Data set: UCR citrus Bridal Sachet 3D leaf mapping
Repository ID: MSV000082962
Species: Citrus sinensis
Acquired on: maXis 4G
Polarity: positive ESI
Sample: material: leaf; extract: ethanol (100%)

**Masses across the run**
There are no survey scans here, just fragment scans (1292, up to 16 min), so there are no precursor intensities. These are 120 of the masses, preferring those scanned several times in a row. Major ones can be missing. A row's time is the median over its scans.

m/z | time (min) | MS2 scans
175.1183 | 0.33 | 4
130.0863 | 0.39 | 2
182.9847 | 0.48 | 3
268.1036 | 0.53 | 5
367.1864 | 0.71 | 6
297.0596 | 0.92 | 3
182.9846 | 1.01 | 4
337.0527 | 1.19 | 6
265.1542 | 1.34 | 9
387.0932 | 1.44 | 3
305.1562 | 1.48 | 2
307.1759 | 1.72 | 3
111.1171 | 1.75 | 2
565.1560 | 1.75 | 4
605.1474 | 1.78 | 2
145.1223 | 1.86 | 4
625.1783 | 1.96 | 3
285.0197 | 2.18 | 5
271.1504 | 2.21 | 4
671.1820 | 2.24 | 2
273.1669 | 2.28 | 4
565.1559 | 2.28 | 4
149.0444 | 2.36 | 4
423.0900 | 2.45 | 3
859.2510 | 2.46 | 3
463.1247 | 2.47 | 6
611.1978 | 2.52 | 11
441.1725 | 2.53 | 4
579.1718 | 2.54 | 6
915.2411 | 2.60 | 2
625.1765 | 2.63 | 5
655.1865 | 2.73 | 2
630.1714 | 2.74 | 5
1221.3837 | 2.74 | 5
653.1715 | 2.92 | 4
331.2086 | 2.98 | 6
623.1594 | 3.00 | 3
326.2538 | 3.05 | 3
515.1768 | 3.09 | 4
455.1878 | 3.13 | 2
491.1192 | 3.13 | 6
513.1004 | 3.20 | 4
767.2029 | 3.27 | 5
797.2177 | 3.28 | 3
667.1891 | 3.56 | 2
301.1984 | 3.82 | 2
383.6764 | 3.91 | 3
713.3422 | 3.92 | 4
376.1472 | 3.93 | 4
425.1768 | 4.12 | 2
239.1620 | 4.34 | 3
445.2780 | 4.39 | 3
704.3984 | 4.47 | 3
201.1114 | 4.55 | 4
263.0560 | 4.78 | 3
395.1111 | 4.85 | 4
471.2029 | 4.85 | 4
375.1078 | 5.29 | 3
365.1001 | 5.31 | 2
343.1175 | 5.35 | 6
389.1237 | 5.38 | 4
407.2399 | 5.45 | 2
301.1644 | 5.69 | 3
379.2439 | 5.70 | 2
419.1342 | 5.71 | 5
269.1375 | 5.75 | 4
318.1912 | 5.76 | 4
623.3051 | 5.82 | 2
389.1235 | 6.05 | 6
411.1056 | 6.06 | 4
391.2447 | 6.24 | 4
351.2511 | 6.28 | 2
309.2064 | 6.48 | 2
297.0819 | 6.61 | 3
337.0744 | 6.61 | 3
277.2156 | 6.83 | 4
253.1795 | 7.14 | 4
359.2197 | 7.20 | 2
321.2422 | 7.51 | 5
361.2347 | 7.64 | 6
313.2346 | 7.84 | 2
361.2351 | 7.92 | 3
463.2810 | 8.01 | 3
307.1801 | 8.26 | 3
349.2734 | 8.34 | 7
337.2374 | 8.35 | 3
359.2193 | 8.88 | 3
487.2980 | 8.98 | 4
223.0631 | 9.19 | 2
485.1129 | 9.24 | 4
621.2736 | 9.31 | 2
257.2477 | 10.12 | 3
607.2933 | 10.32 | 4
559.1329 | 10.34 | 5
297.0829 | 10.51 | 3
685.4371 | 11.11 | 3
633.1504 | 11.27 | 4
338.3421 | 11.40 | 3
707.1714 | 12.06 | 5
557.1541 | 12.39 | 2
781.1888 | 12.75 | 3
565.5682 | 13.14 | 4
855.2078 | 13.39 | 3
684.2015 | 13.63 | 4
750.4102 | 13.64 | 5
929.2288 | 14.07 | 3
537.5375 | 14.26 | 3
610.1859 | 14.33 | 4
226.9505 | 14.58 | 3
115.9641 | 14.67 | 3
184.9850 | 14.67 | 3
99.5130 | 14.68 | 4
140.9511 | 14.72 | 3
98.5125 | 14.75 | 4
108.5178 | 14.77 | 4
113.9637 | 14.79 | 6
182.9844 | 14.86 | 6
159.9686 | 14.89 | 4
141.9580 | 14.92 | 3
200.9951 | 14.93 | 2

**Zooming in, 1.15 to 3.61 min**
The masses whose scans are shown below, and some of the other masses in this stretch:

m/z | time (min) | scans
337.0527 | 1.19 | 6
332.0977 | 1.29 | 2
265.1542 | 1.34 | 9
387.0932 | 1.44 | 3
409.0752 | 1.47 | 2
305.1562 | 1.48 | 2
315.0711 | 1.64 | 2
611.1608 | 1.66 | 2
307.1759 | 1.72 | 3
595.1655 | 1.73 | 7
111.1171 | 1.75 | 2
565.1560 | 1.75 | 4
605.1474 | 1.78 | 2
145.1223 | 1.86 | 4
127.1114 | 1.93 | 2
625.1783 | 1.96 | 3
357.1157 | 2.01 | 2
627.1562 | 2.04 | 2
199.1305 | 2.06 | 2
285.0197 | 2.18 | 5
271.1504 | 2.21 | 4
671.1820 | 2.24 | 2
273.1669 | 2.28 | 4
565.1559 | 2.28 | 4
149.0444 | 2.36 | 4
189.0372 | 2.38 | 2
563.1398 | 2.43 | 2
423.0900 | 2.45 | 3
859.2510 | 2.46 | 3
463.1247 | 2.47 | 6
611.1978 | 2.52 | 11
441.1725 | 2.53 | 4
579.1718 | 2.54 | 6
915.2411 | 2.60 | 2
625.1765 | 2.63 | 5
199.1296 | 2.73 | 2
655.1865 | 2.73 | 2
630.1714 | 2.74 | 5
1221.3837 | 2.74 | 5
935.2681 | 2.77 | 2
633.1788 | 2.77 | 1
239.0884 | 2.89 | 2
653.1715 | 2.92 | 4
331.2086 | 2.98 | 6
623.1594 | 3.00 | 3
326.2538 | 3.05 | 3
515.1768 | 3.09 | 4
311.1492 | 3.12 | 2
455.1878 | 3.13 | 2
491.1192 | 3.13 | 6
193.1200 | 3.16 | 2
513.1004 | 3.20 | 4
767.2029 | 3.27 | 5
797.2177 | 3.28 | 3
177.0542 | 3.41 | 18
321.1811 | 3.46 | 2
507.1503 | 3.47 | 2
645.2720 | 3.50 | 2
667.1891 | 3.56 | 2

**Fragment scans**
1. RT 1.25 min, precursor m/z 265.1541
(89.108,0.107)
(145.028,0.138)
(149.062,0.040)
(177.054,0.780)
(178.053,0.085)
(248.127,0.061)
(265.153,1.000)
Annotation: Best structure, with high confidence: Feruloylputrescine, COc1cc(C=CC(=O)NCCCCN)ccc1O (C14H20N2O3, [M+H]+). (p = 0.95). Class: Cinnamic acids and derivatives.
Annotated peaks:
  89.108: C4H13N2+ from *NCCCCN
  145.028: C9H5O2+
  177.054: C10H9O3+ feruloyl acylium
  248.127: C14H18NO3+ (loss of NH3)
  265.153: C14H21N2O3+ (precursor)
Possible structures for C14H20N2O3 [M+H]+ (probability):
  Feruloylputrescine, COc1cc(C=CC(=O)NCCCCN)ccc1O: 0.95
  something else: 0.05

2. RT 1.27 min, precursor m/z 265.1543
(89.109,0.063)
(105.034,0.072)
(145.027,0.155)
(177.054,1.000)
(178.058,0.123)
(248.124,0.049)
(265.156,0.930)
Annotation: Best structure, with high confidence: Feruloylputrescine, COc1cc(C=CC(=O)NCCCCN)ccc1O (C14H20N2O3, [M+H]+). (p = 0.97). Class: Cinnamic acids and derivatives.
Annotated peaks:
  105.034: C7H5O+
  145.027: C9H5O2+
  177.054: C10H9O3+ feruloyl acylium
  265.156: C14H21N2O3+ (precursor)
Possible structures for C14H20N2O3 [M+H]+ (probability):
  Feruloylputrescine, COc1cc(C=CC(=O)NCCCCN)ccc1O: 0.97
  something else: 0.03

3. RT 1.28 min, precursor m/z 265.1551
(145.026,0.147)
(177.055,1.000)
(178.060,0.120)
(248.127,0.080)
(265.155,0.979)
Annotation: Tentative: Feruloylputrescine (C14H20N2O3, [M+H]+), COc1cc(C=CC(=O)NCCCCN)ccc1O, or a close isomer. Class: Cinnamic acids and derivatives.
Annotated peaks:
  145.026: C9H5O2+
  177.055: C10H9O3+ (loss of C4H12N2)
  248.127: C14H18NO3+ (loss of NH3)
  265.155: C14H21N2O3+ (precursor)

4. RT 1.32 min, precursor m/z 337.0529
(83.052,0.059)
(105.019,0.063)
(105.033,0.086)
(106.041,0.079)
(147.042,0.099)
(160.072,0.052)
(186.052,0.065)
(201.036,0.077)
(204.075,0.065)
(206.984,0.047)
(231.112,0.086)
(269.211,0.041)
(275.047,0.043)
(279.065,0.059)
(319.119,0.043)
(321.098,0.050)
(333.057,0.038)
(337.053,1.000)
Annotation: Ion C13H14NaO9+, likely [M+Na]+ of C13H14O9; structure open. This ion alone may not settle the call. (p = 0.92).
Annotated peaks:
  105.019: C3H5O4+
  105.033: C7H5O+
  147.042: C7H8NaO2+
  201.036: C6H10NaO6+
  337.053: C13H14NaO9+ (precursor)

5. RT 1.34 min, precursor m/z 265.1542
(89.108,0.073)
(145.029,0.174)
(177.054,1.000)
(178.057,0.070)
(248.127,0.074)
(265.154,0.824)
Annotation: Best structure, with high confidence: Feruloylputrescine, COc1cc(C=CC(=O)NCCCCN)ccc1O (C14H20N2O3, [M+H]+). (p = 0.99). Class: Cinnamic acids and derivatives.
Annotated peaks:
  89.108: C4H13N2+ from *NCCCCN
  145.029: C9H5O2+
  177.054: C10H9O3+ feruloyl acylium
  248.127: C14H18NO3+ (loss of NH3)
  265.154: C14H21N2O3+ (precursor)
Possible structures for C14H20N2O3 [M+H]+ (probability):
  Feruloylputrescine, COc1cc(C=CC(=O)NCCCCN)ccc1O: 0.99
  something else: 0.01

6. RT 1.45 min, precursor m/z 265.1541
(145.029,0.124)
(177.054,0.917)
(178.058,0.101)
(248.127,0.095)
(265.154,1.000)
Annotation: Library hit: Feruloylputrescine; C14H20N2O3; [M+H]+; COc1cc(C=CC(=O)NCCCCN)ccc1O. Class: Phenylpropanoids and polyketides > Cinnamic acids and derivatives.
Annotated peaks:
  145.029: C9H5O2+
  177.054: C10H9O3+ feruloyl acylium
  248.127: C14H18NO3+ (loss of NH3)
  265.154: C14H21N2O3+ (precursor)

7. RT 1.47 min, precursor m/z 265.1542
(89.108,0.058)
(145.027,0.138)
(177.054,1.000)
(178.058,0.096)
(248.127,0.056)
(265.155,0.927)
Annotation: C14H20N2O3, seen as [M+H]+. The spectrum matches Feruloylputrescine, COc1cc(C=CC(=O)NCCCCN)ccc1O (MSI level 2). (Phenylpropanoids and polyketides / Cinnamic acids and derivatives).
Annotated peaks:
  89.108: C4H13N2+ from *NCCCCN
  145.027: C9H5O2+
  177.054: C10H9O3+ feruloyl acylium
  248.127: C14H18NO3+ (loss of NH3)
  265.155: C14H21N2O3+ (precursor)

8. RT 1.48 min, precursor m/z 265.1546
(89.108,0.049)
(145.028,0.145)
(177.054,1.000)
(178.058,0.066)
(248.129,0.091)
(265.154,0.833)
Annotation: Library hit: Feruloylputrescine; C14H20N2O3; [M+H]+; COc1cc(C=CC(=O)NCCCCN)ccc1O. Compound class: Phenylpropanoids and polyketides / Cinnamic acids and derivatives.
Annotated peaks:
  89.108: C4H13N2+ from *NCCCCN
  145.028: C9H5O2+
  177.054: C10H9O3+ feruloyl acylium
  248.129: C14H18NO3+ (loss of NH3)
  265.154: C14H21N2O3+ (precursor)

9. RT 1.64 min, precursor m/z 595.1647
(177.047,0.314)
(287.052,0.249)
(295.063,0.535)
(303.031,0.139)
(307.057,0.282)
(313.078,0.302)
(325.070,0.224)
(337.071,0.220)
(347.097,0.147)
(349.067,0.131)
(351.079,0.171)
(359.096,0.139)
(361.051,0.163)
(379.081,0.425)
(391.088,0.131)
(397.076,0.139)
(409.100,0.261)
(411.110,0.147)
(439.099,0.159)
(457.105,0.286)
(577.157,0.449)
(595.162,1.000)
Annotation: Composition C27H31O15+; not identified further. (p = 1.00).
Annotated peaks:
  287.052: C15H11O6+
  295.063: C10H15O10+
  303.031: C11H11O10+
  307.057: C18H11O5+
  313.078: C10H17O11+
  325.070: C18H13O6+
  337.071: C19H13O6+
  347.097: C14H19O10+
  359.096: C15H19O10+
  361.051: C17H13O9+
  391.088: C15H19O12+
  397.076: C17H17O11+
  409.100: C15H21O13+
  577.157: C27H29O14+ (loss of H2O)
  595.162: C27H31O15+ (precursor)

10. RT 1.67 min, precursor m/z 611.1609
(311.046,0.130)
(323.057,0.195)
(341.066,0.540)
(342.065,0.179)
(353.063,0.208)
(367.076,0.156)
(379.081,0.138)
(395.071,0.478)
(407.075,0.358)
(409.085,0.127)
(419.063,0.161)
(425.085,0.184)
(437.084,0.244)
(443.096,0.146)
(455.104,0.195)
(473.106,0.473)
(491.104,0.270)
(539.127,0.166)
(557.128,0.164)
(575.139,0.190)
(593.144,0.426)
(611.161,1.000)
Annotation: Composition C27H31O16+; not identified further. (p = 1.00). Class: Flavonoids.
Annotated peaks:
  341.066: C18H13O7+
  353.063: C19H13O7+
  409.085: C11H21O16+
  443.096: C22H19O10+
  455.104: C16H23O15+
  473.106: C23H21O11+
  491.104: C19H23O15+
  557.128: C27H25O13+ (loss of 3 H2O)
  575.139: C27H27O14+ (loss of 2 H2O)
  593.144: C27H29O15+ (loss of H2O)
  611.161: C27H31O16+ (precursor)

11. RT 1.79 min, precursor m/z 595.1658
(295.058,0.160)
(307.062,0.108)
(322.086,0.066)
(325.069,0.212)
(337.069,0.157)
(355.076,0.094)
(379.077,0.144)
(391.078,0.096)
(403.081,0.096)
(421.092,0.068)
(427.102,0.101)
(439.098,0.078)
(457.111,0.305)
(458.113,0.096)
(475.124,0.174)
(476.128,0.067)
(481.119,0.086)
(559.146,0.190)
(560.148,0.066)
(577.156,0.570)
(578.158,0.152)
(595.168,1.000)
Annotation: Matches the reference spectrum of Vicenin 2. Formula C27H30O15, ion [M+H]+, structure O=c1cc(-c2ccc(O)cc2)oc2c(C3OC(CO)C(O)C(O)C3O)c(O)c(C3OC(CO)C(O)C(O)C3O)c(O)c12. (Flavonoids).
Annotated peaks:
  295.058: C17H11O5+
  307.062: C11H15O10+
  325.069: C18H13O6+
  337.069: C19H13O6+
  427.102: C22H19O9+
  457.111: C23H21O10+
  475.124: C23H23O11+
  481.119: C18H25O15+
  559.146: C27H27O13+ (loss of 2 H2O)
  577.156: C27H29O14+ (loss of H2O)
  595.168: C27H31O15+ (precursor)

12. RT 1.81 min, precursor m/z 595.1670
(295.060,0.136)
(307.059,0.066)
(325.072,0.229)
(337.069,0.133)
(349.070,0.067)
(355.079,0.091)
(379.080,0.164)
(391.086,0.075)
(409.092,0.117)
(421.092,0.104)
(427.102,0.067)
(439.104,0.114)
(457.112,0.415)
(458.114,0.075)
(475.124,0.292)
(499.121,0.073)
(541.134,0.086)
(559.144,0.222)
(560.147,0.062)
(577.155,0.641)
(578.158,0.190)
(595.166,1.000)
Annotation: Vicenin 2, C27H30O15, [M+H]+, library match (level 2). SMILES O=c1cc(-c2ccc(O)cc2)oc2c(C3OC(CO)C(O)C(O)C3O)c(O)c(C3OC(CO)C(O)C(O)C3O)c(O)c12. Class: Flavonoids.
Annotated peaks:
  295.060: C17H11O5+
  307.059: C18H11O5+
  325.072: C18H13O6+
  337.069: C19H13O6+
  355.079: C19H15O7+
  391.086: C15H19O12+
  409.092: C15H21O13+
  427.102: C22H19O9+
  439.104: C16H23O14+
  457.112: C23H21O10+
  475.124: C23H23O11+
  499.121: C25H23O11+
  541.134: C27H25O12+ (loss of 3 H2O)
  559.144: C27H27O13+ (loss of 2 H2O)
  577.155: C27H29O14+ (loss of H2O)
  595.166: C27H31O15+ (precursor)

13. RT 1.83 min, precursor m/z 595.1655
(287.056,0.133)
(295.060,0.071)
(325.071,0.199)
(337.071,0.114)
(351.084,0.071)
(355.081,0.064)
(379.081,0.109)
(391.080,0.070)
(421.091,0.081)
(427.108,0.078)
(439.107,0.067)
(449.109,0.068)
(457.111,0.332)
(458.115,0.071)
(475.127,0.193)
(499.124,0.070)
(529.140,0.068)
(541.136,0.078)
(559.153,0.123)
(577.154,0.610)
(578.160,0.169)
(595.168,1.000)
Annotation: Formula C27H30O15, ion [M+H]+. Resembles Vicenin 2 (C1(O)C(c2c(O)c(C3OC(CO)C(O)C(O)C3O)c3oc(-c4ccc(O)cc4)cc(=O)c3c2O)OC(CO)C(O)C1O) but not peak for peak; possibly an isomer. Belongs to Flavonoids.
Annotated peaks:
  295.060: C17H11O5+
  325.071: C18H13O6+
  337.071: C19H13O6+
  351.084: C20H15O6+
  355.081: C19H15O7+
  439.107: C16H23O14+
  457.111: C23H21O10+
  499.124: C25H23O11+
  541.136: C27H25O12+ (loss of 3 H2O)
  577.154: C27H29O14+ (loss of H2O)
  595.168: C27H31O15+ (precursor)

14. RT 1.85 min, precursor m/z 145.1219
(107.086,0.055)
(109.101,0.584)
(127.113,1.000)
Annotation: Ion C8H17O2+, likely [M+H]+ of C8H16O2; structure open. (p = 0.91).
Annotated peaks:
  109.101: C8H13+ (loss of 2 H2O)
  127.113: C8H15O+ (loss of H2O)
Possible structures for C8H16O2 [M+H]+ (probability):
  1-(2-methyloxolan-2-yl)propan-1-ol, CCC(O)C1(C)CCCO1: 0.08
  1-(oxepan-2-yl)ethanol, CC(O)C1CCCCCO1: 0.05
  2,2,4,4-Tetramethyl-1,3-cyclobutanediol, CC1(C)C(O)C(C)(C)C1O: 0.04
  something else: 0.83

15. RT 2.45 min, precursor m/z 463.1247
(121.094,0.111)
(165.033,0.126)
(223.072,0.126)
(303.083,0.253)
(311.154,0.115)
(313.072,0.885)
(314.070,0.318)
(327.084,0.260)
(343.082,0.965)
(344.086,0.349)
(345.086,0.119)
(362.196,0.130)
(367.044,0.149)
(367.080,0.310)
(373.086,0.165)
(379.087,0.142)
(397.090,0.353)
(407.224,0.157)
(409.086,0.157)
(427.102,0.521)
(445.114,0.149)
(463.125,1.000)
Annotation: Composition C22H23O11+; not identified further. (p = 0.99).
Annotated peaks:
  303.083: C16H15O6+
  327.084: C18H15O6+
  343.082: C18H15O7+
  367.044: C19H11O8+
  367.080: C20H15O7+
  397.090: C21H17O8+
  427.102: C22H19O9+ (loss of 2 H2O)
  445.114: C22H21O10+ (loss of H2O)
  463.125: C22H23O11+ (precursor)

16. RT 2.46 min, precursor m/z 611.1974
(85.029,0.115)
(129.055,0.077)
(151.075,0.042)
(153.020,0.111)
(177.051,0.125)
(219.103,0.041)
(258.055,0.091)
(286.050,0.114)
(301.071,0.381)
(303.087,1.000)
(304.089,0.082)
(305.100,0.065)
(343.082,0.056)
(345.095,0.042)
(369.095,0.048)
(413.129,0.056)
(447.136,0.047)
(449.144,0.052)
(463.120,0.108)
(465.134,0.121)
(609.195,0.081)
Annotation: Formula C28H34O15, ion [M+H]+. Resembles Hesperidin (COc1ccc(C2CC(=O)c3c(O)cc(OC4OC(COC5OC(C)C(O)C(O)C5O)C(O)C(O)C4O)cc3O2)cc1O) but not peak for peak; possibly an isomer. Ambiguous: Neohesperidin (COc1ccc(C2CC(=O)c3c(O)cc(OC4OC(CO)C(O)C(O)C4OC4OC(C)C(O)C(O)C4O)cc3O2)cc1O) fits too. (Flavonoids).
Annotated peaks:
  85.029: C4H5O2+
  129.055: C6H9O3+
  301.071: C16H13O6+
  303.087: C16H15O6+
  345.095: C18H17O7+
  369.095: C20H17O7+
  413.129: C15H25O13+
  447.136: C15H27O15+
  449.144: C22H25O10+
  465.134: C22H25O11+

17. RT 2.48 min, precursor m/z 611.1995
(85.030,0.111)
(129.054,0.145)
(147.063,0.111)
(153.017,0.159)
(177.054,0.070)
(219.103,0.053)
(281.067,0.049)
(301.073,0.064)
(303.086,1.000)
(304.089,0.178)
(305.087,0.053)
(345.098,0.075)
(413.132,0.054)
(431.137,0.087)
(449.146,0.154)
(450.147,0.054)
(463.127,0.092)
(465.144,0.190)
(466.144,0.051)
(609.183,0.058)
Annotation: Level 3: C28H34O15 | [M+H]+ | Hesperidin or isomer | COc1ccc(C2CC(=O)c3c(O)cc(OC4OC(COC5OC(C)C(O)C(O)C5O)C(O)C(O)C4O)cc3O2)cc1O The isomer Neohesperidin (COc1ccc(C2CC(=O)c3c(O)cc(OC4OC(CO)C(O)C(O)C4OC4OC(C)C(O)C(O)C4O)cc3O2)cc1O) fits about as well. Belongs to Phenylpropanoids and polyketides > Flavonoids.
Annotated peaks:
  129.054: C6H9O3+
  153.017: C7H5O4+
  177.054: C10H9O3+
  281.067: C13H13O7+
  301.073: C9H17O11+
  303.086: C16H15O6+
  305.087: C12H17O9+
  345.098: C18H17O7+
  431.137: C15H27O14+

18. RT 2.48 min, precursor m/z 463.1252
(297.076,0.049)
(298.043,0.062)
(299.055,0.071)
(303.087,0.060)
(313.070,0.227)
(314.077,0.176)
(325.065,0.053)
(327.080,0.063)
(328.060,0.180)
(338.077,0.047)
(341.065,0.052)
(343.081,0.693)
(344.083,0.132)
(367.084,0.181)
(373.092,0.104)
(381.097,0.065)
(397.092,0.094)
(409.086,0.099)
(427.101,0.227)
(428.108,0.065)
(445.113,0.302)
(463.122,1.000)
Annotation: Tentative: Scoparin (C22H22O11, [M+H]+), C1(O)C(O)C(CO)OC(c2c(O)cc(O)c3c(=O)cc(-c4ccc(O)c(OC)c4)oc23)C1O, or a close isomer. Could also be Isoscoparin (COc1cc(-c2cc(=O)c3c(O)c(C4OC(CO)C(O)C(O)C4O)c(O)cc3o2)ccc1O). Class: Flavonoids.
Annotated peaks:
  313.070: C17H13O6+
  343.081: C18H15O7+
  373.092: C19H17O8+ (loss of C3H6O3)
  397.092: C21H17O8+
  427.101: C22H19O9+ (loss of 2 H2O)
  445.113: C22H21O10+ (loss of H2O)
  463.122: C22H23O11+ (precursor)

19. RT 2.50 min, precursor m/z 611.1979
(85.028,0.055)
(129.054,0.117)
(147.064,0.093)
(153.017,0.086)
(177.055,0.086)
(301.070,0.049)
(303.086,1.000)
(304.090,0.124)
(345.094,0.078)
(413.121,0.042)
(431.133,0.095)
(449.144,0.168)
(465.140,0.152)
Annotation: Neutral formula C28H34O15 ([M+H]+); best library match Hesperidin, SMILES COc1ccc(C2CC(=O)c3c(O)cc(OC4OC(COC5OC(C)C(O)C(O)C5O)C(O)C(O)C4O)cc3O2)cc1O. Ambiguous: Neohesperidin (COc1ccc(C2CC(=O)c3c(O)cc(OC4OC(CO)C(O)C(O)C4OC4OC(C)C(O)C(O)C4O)cc3O2)cc1O) fits too. Belongs to Phenylpropanoids and polyketides / Flavonoids.
Annotated peaks:
  85.028: C4H5O2+
  129.054: C6H9O3+
  147.064: C6H11O4+
  153.017: C7H5O4+
  177.055: C10H9O3+
  303.086: C16H15O6+
  345.094: C18H17O7+
  413.121: C22H21O8+
  431.133: C22H23O9+
  449.144: C22H25O10+
  465.140: C22H25O11+

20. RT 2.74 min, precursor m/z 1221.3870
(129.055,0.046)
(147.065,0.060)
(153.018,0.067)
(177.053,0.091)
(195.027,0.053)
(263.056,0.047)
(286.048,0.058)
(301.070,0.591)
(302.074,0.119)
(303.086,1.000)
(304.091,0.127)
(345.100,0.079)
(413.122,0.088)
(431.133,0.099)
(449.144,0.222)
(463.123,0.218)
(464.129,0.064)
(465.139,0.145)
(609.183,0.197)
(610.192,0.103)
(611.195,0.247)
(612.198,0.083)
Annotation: Composition C56H69O30+; not identified further. (p = 1.00). Class: Flavonoids.
Annotated peaks:
  129.055: C6H9O3+
  147.065: C6H11O4+
  153.018: C7H5O4+
  177.053: C10H9O3+
  195.027: C9H7O5+
  263.056: C13H11O6+
  301.070: C16H13O6+
  303.086: C16H15O6+
  345.100: C11H21O12+
  413.122: C22H21O8+
  431.133: C22H23O9+
  449.144: C22H25O10+
  463.123: C22H23O11+

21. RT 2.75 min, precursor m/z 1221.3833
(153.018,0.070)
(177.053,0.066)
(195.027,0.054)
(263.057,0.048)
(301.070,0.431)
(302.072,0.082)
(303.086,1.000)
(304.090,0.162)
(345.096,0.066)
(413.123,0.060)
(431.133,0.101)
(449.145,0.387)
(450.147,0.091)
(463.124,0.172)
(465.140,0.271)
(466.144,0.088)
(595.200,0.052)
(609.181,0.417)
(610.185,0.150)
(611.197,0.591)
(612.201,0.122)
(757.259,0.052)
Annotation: Composition C56H69O30+; not identified further. (p = 1.00). Class: Flavonoids.
Annotated peaks:
  153.018: C7H5O4+
  177.053: C10H9O3+
  195.027: C9H7O5+
  301.070: C16H13O6+
  303.086: C16H15O6+
  345.096: C18H17O7+
  431.133: C22H23O9+

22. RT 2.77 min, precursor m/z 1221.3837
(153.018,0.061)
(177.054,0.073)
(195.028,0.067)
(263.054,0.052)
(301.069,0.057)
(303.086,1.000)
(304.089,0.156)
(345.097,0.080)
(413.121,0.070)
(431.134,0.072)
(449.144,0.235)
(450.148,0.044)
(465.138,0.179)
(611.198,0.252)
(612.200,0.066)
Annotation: Composition C56H69O30+; not identified further. (p = 1.00). Class: Flavonoids.
Annotated peaks:
  153.018: C7H5O4+
  177.054: C10H9O3+
  195.028: C9H7O5+
  263.054: C13H11O6+
  301.069: C16H13O6+
  303.086: C16H15O6+
  345.097: C18H17O7+
  413.121: C22H21O8+
  449.144: C22H25O10+
  465.138: C22H25O11+

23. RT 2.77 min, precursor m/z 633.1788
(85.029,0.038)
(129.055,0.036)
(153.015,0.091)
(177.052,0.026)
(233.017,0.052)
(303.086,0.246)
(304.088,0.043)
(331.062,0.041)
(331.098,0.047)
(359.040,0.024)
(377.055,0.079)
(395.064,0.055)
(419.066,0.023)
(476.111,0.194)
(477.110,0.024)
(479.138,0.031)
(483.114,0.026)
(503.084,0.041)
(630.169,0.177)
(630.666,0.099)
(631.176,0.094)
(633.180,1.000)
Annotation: Likely COc1cc(C2CC(=O)c3c(O)cc(OC4OC(CO)C(O)C(O)C4OC4OC(C)C(O)C(O)C4O)cc3O2)ccc1O or a close isomer (C28H34O15, [M+Na]+). (p = 0.80).
Annotated peaks:
  85.029: C4H5O2+
  129.055: C6H9O3+
  153.015: C5H6NaO4+
  177.052: C8H10NaO3+
  483.114: C21H23O13+

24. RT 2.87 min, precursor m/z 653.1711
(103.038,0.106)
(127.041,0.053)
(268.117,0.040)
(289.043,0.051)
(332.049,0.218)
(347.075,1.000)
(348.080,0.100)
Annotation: Composition C29H33O17+; not identified further. (p = 1.00).
Annotated peaks:
  103.038: C4H7O3+
  347.075: C17H15O8+

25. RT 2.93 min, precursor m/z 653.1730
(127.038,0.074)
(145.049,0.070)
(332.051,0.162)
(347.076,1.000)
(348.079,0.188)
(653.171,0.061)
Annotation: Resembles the [M+H]+ spectrum of Spinacetin 3-gentiobioside (COc1cc(-c2oc3cc(O)c(OC)c(O)c3c(=O)c2OC2OC(COC3OC(CO)C(O)C(O)C3O)C(O)C(O)C2O)ccc1O, m/z 671.1818); the precursor differs by -H2O. 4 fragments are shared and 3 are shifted. Ion formula C29H33O17+. Likely change: water lost: an anhydro form, or an in-source dehydration ion of the same compound. The scaffold is a hypothesis.
Annotated peaks:
  127.038: C6H7O3+
  145.049: C6H9O4+
  347.076: C17H15O8+
  653.171: C29H33O17+ (precursor)

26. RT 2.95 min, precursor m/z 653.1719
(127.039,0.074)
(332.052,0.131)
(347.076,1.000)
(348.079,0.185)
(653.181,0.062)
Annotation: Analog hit: Spinacetin 3-gentiobioside | COc1cc(-c2oc3cc(O)c(OC)c(O)c3c(=O)c2OC2OC(COC3OC(CO)C(O)C(O)C3O)C(O)C(O)C2O)ccc1O | [M+H]+ | delta -18.0106 | -H2O. 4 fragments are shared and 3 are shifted. That gives C29H33O17+. Suggests water lost: an anhydro form, or an in-source dehydration ion of the same compound. The formula is firmer than the structure.
Annotated peaks:
  127.039: C6H7O3+
  347.076: C17H15O8+

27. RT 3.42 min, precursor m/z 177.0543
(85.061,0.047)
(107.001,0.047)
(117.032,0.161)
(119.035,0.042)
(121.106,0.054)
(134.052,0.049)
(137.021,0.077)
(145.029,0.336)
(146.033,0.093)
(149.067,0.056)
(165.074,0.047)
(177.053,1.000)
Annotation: Composition C10H9O3+; not identified further. (p = 0.97).
Annotated peaks:
  117.032: C8H5O+ (loss of C2H4O2)
  137.021: C7H5O3+ (loss of C3H4)
  145.029: C9H5O2+ (loss of CH4O)
  177.053: C10H9O3+ (precursor)
Possible structures for C10H10O4 [M+H-H2O]+ (probability):
  Methyl caffeate, COC(=O)C=Cc1ccc(O)c(O)c1: 0.22
  something else: 0.78

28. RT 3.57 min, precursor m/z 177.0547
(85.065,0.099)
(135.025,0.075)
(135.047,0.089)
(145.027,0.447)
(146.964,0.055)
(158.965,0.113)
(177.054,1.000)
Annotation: Composition C10H9O3+; not identified further. Possibly formed in the source. (p = 0.99).
Annotated peaks:
  145.027: C9H5O2+ (loss of CH4O)
  177.054: C10H9O3+ (precursor)

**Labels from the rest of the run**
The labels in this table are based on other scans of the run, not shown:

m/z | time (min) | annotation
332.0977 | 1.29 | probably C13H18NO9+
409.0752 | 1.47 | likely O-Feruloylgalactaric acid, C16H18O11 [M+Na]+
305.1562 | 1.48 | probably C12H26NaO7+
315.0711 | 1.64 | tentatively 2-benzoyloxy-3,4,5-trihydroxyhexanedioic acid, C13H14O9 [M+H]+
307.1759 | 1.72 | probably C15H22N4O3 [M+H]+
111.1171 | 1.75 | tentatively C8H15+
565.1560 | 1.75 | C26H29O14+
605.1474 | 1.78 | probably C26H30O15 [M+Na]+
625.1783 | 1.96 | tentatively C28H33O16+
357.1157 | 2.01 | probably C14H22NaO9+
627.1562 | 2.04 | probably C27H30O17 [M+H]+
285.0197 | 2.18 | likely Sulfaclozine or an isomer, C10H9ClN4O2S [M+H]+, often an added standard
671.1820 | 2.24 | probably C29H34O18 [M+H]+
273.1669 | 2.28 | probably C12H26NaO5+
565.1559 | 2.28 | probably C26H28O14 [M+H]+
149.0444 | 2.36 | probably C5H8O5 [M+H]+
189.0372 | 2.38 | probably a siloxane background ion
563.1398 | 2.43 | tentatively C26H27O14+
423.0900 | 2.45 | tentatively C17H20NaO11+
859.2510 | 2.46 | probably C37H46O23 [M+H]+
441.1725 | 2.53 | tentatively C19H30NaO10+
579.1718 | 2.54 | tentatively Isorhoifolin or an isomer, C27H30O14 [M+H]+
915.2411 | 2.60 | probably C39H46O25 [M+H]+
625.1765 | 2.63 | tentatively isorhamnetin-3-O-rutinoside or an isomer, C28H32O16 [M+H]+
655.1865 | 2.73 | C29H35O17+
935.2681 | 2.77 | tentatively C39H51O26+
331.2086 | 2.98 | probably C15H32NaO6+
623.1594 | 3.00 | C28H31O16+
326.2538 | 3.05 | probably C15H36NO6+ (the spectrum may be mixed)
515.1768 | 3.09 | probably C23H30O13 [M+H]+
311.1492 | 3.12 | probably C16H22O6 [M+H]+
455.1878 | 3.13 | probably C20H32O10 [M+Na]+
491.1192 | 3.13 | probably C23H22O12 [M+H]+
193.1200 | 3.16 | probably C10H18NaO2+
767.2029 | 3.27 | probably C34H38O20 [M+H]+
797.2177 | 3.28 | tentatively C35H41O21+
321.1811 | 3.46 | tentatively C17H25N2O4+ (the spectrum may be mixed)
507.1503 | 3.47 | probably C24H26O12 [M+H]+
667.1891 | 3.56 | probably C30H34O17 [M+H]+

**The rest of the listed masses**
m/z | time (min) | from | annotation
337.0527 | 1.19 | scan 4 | probably C13H14O9 [M+Na]+
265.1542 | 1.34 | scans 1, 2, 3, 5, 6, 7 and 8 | Feruloylputrescine, C14H20N2O3 [M+H]+
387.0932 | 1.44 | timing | probably [M+H]+ of the molecule that gives 409.0752 (likely O-Feruloylgalactaric acid)
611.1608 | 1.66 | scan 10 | C27H31O16+
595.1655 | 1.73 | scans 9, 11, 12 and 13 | putatively Vicenin 2, C27H30O15 [M+H]+
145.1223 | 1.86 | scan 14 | probably C8H16O2 [M+H]+
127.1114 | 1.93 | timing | probably [M+H-H2O]+ of the molecule that gives 145.1223 (C8H16O2)
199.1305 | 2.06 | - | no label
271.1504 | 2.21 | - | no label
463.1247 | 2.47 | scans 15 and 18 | tentatively Scoparin or an isomer, C22H22O11 [M+H]+
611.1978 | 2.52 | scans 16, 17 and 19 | putatively Hesperidin or an isomer, C28H34O15 [M+H]+
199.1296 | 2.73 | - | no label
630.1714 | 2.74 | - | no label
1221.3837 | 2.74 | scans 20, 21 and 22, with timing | probably [2M+H]+ of the molecule that gives 633.1788 (C28H34O15)
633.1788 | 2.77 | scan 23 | likely COc1cc(C2CC(=O)c3c(O)cc(OC4OC(CO)C(O)C(O)C4OC4OC(C)C(O)C(O)C4O)cc3O2)ccc1O or an isomer, C28H34O15 [M+Na]+
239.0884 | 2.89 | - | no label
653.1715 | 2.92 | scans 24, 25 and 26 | C29H33O17+
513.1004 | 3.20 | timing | probably [M+Na]+ of the molecule that gives 491.1192 (C23H22O12)
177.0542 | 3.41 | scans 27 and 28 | C10H9O3+
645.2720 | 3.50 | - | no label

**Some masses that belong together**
- At 1.47 min, 2 masses probably come from one molecule, likely O-Feruloylgalactaric acid (C16H18O11): 409.0752 [M+Na]+ and 387.0932 [M+H]+.
- At 1.86 min, 2 masses probably come from one molecule, C8H16O2: 145.1223 [M+H]+ and 127.1114 [M+H-H2O]+.
- At 2.77 min, 2 masses probably come from one molecule, likely COc1cc(C2CC(=O)c3c(O)cc(OC4OC(CO)C(O)C(O)C4OC4OC(C)C(O)C(O)C4O)cc3O2)ccc1O or an isomer (C28H34O15): 633.1788 [M+Na]+ and 1221.3837 [2M+H]+.
- At 3.13 min, 2 masses probably come from one molecule, C23H22O12: 491.1192 [M+H]+ and 513.1004 [M+Na]+.